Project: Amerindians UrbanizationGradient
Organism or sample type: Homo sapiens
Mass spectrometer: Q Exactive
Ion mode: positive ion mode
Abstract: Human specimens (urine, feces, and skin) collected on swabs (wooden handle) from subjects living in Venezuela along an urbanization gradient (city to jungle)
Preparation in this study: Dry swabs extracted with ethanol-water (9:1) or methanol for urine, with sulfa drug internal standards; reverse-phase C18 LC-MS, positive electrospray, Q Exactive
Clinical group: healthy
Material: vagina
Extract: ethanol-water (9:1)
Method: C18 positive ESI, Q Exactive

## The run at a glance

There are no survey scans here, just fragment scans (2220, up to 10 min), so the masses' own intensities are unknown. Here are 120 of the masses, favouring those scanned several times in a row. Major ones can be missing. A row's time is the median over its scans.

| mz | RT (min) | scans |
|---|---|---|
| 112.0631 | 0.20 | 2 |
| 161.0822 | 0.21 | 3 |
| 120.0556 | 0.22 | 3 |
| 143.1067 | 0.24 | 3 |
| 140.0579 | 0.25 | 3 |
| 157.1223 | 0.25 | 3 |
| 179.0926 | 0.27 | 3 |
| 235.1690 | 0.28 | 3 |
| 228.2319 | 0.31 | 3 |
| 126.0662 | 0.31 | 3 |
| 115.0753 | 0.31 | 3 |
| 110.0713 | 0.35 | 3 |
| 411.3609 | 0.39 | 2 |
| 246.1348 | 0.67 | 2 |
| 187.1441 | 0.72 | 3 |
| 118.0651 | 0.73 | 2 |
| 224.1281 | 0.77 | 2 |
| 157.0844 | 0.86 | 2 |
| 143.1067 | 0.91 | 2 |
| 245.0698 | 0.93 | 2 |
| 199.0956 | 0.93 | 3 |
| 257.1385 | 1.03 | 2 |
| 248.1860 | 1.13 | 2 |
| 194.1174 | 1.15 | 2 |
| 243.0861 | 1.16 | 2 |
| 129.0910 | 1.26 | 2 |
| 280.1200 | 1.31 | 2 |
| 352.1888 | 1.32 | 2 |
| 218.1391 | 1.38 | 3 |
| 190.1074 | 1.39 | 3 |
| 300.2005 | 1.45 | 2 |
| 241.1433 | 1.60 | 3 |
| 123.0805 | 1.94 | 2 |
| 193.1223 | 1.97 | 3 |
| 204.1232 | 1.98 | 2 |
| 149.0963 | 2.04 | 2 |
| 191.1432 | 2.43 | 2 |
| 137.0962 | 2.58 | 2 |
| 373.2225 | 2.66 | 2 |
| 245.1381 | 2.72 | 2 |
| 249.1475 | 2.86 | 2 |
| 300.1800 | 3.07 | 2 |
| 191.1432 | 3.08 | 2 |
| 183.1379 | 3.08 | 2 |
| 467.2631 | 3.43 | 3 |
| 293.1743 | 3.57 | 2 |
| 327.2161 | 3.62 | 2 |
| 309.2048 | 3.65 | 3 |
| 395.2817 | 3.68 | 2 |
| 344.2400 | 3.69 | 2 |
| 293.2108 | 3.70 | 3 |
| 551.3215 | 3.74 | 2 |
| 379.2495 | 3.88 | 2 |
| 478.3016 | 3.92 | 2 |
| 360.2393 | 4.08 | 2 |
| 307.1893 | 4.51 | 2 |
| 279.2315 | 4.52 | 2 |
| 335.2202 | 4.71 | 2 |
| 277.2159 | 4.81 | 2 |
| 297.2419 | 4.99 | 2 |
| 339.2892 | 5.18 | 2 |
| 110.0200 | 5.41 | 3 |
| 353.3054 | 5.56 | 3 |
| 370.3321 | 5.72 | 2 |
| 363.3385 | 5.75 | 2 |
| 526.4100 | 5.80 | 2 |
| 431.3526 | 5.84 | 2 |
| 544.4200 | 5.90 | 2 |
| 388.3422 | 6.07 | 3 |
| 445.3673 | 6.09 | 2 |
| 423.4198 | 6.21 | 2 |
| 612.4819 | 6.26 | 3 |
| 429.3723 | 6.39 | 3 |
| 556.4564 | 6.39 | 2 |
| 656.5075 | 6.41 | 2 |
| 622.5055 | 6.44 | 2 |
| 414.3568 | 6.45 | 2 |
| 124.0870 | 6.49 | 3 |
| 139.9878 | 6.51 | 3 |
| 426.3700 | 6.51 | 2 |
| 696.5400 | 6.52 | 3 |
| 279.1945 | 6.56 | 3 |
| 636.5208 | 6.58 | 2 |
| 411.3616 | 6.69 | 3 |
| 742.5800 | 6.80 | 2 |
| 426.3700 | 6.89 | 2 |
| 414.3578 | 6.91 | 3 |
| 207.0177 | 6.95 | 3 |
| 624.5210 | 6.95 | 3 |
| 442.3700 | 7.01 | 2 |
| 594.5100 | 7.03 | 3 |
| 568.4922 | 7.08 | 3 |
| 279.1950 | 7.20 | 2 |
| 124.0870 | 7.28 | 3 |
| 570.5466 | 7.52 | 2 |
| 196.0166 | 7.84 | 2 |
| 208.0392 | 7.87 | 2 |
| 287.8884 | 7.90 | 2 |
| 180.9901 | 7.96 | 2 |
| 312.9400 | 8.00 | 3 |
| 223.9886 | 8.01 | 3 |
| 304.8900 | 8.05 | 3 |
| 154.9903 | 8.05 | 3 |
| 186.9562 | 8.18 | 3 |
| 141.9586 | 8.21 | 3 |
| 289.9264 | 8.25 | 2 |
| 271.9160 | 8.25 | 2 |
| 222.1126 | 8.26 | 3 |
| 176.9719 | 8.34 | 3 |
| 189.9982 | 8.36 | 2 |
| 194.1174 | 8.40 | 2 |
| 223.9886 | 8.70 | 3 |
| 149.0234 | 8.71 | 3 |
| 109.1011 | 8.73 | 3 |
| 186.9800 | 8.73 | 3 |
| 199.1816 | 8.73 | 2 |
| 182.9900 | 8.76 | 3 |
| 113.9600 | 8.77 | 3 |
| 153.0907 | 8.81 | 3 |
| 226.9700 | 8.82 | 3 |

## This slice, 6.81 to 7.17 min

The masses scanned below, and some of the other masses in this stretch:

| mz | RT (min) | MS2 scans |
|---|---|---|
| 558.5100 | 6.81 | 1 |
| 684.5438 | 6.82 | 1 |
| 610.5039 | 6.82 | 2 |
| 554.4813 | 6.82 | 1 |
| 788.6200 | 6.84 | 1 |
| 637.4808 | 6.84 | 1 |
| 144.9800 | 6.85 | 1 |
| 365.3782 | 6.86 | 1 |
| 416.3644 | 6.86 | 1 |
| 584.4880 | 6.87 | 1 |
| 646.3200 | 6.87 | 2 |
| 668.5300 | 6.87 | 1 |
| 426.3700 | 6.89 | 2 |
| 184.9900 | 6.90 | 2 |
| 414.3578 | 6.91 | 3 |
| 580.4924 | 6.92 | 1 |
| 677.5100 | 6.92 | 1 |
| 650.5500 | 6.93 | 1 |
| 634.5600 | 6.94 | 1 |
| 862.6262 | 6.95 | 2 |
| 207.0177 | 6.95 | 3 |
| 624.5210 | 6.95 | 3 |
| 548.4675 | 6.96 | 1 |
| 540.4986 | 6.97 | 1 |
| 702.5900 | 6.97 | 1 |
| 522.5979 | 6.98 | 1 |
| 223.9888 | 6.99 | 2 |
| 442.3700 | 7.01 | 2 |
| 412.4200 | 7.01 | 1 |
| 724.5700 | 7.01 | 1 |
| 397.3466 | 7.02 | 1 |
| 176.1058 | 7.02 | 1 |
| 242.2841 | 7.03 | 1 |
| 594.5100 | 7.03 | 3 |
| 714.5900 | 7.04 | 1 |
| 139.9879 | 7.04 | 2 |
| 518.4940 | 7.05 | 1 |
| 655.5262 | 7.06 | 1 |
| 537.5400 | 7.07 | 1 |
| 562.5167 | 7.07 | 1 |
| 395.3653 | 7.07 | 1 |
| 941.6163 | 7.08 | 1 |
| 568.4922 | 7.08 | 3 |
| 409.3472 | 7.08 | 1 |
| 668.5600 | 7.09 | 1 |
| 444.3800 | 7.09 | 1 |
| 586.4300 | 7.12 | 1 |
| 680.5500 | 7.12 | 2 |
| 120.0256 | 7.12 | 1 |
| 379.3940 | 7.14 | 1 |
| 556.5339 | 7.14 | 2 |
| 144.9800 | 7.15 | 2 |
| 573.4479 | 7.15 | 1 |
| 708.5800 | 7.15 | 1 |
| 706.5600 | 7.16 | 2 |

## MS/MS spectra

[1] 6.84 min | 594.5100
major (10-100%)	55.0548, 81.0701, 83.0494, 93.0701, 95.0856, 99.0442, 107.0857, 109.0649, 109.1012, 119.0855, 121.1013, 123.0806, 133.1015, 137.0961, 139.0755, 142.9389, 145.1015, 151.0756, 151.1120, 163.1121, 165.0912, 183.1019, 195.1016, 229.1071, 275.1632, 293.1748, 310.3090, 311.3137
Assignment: Candidate ion formulas, none certain: C36H68NO5+ 0.81. Top candidate: [M+NH4]+ of C36H64O5. Under C36H68NO5+: fragments: 183.1019 C10H15O3+, 151.0756 C9H11O2+. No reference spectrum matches.

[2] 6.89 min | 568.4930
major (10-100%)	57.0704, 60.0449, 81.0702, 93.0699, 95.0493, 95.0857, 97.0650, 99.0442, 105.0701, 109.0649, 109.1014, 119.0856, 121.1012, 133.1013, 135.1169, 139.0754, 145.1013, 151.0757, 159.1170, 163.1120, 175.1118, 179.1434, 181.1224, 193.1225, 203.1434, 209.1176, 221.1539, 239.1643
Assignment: Peaks explained: 99.0442 C5H7O2+, 81.0702 C6H9+. Precursor ion composition C34H66NO5+; no structure assigned.

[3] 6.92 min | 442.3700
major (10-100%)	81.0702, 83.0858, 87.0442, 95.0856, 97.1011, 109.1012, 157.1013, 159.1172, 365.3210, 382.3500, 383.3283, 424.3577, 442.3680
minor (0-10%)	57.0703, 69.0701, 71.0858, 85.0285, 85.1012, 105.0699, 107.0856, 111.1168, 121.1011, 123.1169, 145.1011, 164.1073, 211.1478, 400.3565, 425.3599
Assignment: Peaks explained: 424.3577 C29H46NO+, 157.1013 C12H13+. The ion is C29H48NO2+. Confidence 0.92.

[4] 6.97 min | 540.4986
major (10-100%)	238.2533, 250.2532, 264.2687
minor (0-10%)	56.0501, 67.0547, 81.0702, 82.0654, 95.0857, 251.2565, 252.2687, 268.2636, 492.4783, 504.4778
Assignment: Fragments: 250.2532 C17H32N+, 238.2533 C16H32N+. The ion is C33H66NO4+. Confidence 1.00.

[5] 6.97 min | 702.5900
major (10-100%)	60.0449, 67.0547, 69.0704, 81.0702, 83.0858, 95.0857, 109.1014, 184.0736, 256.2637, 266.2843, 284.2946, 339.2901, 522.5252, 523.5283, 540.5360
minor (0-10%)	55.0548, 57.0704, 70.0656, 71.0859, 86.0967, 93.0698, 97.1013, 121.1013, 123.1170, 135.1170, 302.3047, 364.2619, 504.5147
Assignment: Neutral losses: C6H10O5 to 540.5360, C6H12O6 to 522.5252. By mass alone: 109.1014 C8H13+, 95.0857 C7H11+, 81.0702 C6H9+, 67.0547 C5H7+, 60.0449 C2H6NO+. No formula scored well. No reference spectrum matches.

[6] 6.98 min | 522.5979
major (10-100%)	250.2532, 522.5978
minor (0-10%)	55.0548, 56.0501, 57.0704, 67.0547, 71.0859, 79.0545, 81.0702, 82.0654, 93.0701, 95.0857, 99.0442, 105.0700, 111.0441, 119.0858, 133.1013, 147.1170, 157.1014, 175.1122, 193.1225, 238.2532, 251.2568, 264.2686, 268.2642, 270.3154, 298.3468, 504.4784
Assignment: Ion formula probably C36H76N+. This scan alone may not settle the call.

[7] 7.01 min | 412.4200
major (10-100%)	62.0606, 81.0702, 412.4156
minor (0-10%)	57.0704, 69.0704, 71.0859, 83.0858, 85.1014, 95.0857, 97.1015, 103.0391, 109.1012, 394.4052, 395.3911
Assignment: By mass alone: 103.0391 C4H7O3+, 95.0857 C7H11+, 81.0702 C6H9+, 62.0606 C2H8NO+, 57.0704 C4H9+. No formula scored well. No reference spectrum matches.

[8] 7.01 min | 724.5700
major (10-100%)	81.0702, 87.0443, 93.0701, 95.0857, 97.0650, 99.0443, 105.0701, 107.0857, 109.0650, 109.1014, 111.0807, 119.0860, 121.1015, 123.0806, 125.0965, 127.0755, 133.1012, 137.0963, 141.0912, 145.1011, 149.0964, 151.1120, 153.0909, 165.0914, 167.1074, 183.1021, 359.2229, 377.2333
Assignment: By mass alone: 167.1074 C10H15O2+, 151.1120 C10H15O+, 99.0443 C5H7O2+, 95.0857 C7H11+, 81.0702 C6H9+. Candidate ion formulas, none certain: C42H78NO8+ 0.38. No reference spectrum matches.

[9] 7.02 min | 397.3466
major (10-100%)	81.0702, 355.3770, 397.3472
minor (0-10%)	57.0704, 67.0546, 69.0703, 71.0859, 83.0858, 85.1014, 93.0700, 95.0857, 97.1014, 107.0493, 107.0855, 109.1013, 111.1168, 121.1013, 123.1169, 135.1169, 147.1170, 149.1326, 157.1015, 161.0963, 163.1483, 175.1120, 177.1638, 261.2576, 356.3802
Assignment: Peaks explained: 135.1169 C10H15+, 109.1013 C8H13+, 95.0857 C7H11+, 81.0702 C6H9+, 71.0859 C5H11+, 57.0704 C4H9+. C28H45O+; most likely C28H44O as [M+H]+. No structure assigned. Confidence 0.76. Class: Steroids and steroid derivatives.
Candidates for C28H44O [M+H]+, with the chance of each: campesta-3,5-dien-7-one, CC(C)C(C)CCC(C)C1CCC2C3C(=O)C=C4C=CCCC4(C)C3CCC12C 0.10; none of these 0.90

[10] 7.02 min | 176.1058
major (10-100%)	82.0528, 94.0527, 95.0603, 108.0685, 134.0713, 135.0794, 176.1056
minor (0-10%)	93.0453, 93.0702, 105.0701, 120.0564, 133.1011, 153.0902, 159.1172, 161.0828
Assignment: By mass alone: 134.0713 C7H8N3+, 105.0701 C8H9+. No formula scored well. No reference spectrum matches.

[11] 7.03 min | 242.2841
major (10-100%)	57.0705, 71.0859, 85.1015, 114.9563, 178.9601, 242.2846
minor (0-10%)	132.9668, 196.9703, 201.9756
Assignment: Assigned product ions: 85.1015 C6H13+, 71.0859 C5H11+, 57.0705 C4H9+. The ion is C16H36N+. Confidence 1.00. Class: Organonitrogen compounds.

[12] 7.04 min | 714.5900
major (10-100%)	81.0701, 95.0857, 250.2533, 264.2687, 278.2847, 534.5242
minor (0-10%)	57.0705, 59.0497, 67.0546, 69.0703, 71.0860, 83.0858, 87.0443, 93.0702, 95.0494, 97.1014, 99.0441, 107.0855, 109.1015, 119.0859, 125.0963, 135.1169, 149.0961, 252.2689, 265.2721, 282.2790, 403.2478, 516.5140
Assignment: Fragments: 534.5242 C35H68NO2+, 278.2847 C19H36N+, 264.2687 C18H34N+, 250.2533 C17H32N+. [M+H]+ of HexCer 18:1;O2/17:0, C41H79NO8 (rule-based lipid annotation).

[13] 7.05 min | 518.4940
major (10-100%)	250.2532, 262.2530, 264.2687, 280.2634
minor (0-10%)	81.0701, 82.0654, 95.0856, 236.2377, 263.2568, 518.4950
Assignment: Assigned ions: 280.2634 C18H34NO+, 264.2687 C18H34N+, 262.2530 C18H32N+. The ion is C34H64NO2+. Confidence 1.00.

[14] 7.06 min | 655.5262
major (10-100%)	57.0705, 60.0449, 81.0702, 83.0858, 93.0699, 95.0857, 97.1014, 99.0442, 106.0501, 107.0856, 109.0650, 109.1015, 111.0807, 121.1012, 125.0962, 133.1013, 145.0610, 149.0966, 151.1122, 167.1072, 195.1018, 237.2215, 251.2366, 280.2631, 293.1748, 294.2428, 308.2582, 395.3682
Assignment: C37H71N2O7+; most likely C37H70N2O7 as [M+H]+. No structure assigned. This scan alone may not settle the call. Confidence 0.90.

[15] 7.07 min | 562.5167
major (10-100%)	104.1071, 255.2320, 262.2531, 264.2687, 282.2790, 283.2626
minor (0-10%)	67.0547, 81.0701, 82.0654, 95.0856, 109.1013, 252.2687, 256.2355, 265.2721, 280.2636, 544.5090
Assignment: Assigned product ions: 264.2687 C18H34N+, 255.2320 C16H31O2+. Fragments are those of a ceramide. Mass fits Cer 36:3;O2, C36H67NO3, as [M+H]+. Only the total of carbons and double bonds is known.

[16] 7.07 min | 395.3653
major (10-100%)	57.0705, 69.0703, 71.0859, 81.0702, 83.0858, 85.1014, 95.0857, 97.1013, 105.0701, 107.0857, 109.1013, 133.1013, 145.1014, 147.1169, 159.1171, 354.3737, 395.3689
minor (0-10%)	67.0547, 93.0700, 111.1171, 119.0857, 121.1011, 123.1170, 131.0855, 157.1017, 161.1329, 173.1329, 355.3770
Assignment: Ion formula probably C29H47+. This scan alone may not settle the call. Confidence 0.72.

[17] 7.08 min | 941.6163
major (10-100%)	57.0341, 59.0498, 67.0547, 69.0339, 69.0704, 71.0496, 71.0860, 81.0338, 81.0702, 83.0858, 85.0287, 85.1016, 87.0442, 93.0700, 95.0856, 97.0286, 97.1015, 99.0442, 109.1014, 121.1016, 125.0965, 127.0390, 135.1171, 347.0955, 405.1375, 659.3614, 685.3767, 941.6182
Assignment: By mass alone: 127.0390 C6H7O3+, 97.0286 C5H5O2+, 85.0287 C4H5O2+, 81.0702 C6H9+, 69.0339 C4H5O+. No formula scored well. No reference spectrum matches.

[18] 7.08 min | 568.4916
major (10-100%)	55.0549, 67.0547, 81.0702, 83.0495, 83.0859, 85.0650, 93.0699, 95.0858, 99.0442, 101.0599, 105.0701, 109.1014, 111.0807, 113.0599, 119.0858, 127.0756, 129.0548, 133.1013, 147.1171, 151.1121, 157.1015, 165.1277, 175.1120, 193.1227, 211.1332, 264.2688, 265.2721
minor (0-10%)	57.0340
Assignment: By mass alone: 147.1171 C11H15+, 113.0599 C6H9O2+, 101.0599 C5H9O2+, 99.0442 C5H7O2+, 85.0650 C5H9O+. Candidate ion formulas, none certain: C34H66NO5+ 0.44. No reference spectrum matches.

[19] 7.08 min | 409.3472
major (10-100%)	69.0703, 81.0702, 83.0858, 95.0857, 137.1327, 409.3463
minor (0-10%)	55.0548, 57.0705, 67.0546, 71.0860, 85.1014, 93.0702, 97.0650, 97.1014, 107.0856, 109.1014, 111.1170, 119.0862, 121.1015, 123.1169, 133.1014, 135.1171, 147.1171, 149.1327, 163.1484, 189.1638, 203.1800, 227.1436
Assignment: Assigned product ions: 137.1327 C10H17+, 109.1014 C8H13+, 95.0857 C7H11+, 83.0858 C6H11+, 81.0702 C6H9+, 69.0703 C5H9+. The ion is C29H45O+. Confidence 0.99.

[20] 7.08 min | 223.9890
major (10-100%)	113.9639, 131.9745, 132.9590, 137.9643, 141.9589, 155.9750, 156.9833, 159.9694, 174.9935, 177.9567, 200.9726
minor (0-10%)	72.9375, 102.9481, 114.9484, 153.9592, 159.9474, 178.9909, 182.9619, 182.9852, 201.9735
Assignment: Reads as inorganic or metal-containing ion. Confidence 0.80.

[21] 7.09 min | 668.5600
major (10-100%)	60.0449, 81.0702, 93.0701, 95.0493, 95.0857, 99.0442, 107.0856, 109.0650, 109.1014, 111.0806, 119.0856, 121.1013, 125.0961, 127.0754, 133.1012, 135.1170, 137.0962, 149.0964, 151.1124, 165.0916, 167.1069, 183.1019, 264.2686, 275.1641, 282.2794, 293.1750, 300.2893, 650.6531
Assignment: Candidate ion formulas, none certain: C43H74NO4+ 0.56. Under C43H74NO4+: fragments: 183.1019 C10H15O3+, 99.0442 C5H7O2+, 81.0702 C6H9+. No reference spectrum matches.

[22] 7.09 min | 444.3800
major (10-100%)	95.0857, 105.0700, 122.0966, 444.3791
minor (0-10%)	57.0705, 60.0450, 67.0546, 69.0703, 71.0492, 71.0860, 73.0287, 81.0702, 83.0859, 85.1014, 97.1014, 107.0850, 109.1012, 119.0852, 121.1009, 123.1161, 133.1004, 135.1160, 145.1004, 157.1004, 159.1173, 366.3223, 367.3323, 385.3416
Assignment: By mass alone: 122.0966 C8H12N+, 109.1012 C8H13+, 105.0700 C8H9+, 95.0857 C7H11+, 81.0702 C6H9+. Candidate ion formulas, none certain: C24H50N3O4+ 0.47. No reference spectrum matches.

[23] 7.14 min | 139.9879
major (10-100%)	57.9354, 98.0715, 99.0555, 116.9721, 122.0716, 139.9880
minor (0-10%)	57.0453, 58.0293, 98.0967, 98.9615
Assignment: Reads as inorganic or metal-containing ion. This scan alone may not settle the call. Confidence 0.78.

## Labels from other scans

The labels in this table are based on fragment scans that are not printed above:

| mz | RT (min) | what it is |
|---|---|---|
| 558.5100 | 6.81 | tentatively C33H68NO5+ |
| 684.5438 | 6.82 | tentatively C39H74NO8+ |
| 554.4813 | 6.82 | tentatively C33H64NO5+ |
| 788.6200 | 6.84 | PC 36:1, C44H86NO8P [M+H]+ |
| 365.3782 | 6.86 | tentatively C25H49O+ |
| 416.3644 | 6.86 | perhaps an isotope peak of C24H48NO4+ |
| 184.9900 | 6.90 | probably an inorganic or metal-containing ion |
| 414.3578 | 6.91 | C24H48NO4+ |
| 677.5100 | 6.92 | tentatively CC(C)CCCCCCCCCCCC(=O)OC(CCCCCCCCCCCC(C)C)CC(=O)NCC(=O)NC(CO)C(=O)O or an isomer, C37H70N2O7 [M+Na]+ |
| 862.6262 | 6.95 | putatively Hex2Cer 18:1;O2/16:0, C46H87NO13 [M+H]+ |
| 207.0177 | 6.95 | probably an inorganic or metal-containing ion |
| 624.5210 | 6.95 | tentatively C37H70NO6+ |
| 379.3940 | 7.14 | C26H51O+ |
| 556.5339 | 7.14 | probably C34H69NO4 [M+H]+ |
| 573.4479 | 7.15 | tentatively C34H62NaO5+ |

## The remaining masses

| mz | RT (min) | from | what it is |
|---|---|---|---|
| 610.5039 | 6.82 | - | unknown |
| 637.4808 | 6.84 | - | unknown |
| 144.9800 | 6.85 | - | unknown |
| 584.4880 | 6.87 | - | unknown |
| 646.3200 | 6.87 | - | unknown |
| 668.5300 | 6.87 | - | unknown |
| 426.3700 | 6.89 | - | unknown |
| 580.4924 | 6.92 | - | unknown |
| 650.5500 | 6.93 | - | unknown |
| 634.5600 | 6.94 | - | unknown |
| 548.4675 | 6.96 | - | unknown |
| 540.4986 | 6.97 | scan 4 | C33H66NO4+ |
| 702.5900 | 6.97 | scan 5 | unknown |
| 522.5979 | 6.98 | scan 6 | tentatively C36H76N+ |
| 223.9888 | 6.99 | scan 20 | probably an inorganic or metal-containing ion |
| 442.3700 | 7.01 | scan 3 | C29H48NO2+ |
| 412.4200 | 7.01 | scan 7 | unknown |
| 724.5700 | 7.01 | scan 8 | unknown |
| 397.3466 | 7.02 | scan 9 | probably C28H44O [M+H]+ |
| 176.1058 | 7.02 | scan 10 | unknown |
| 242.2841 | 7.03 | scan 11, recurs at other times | C16H36N+ (perhaps background, or a peak's tail) |
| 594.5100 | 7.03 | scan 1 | unknown |
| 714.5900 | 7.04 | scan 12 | HexCer 18:1;O2/17:0, C41H79NO8 [M+H]+ |
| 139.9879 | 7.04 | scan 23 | probably an inorganic or metal-containing ion |
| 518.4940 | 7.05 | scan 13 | C34H64NO2+ |
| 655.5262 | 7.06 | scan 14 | probably C37H70N2O7 [M+H]+ |
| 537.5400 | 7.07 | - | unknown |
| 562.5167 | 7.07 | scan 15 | Cer 36:3;O2, C36H67NO3 [M+H]+ |
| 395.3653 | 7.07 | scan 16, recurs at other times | tentatively C29H47+ (perhaps background, or a peak's tail) |
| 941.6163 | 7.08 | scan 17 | unknown |
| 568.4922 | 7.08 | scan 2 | C34H66NO5+ |
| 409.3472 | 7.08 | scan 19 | C29H45O+ |
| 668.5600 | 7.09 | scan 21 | unknown |
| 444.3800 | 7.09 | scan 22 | unknown |
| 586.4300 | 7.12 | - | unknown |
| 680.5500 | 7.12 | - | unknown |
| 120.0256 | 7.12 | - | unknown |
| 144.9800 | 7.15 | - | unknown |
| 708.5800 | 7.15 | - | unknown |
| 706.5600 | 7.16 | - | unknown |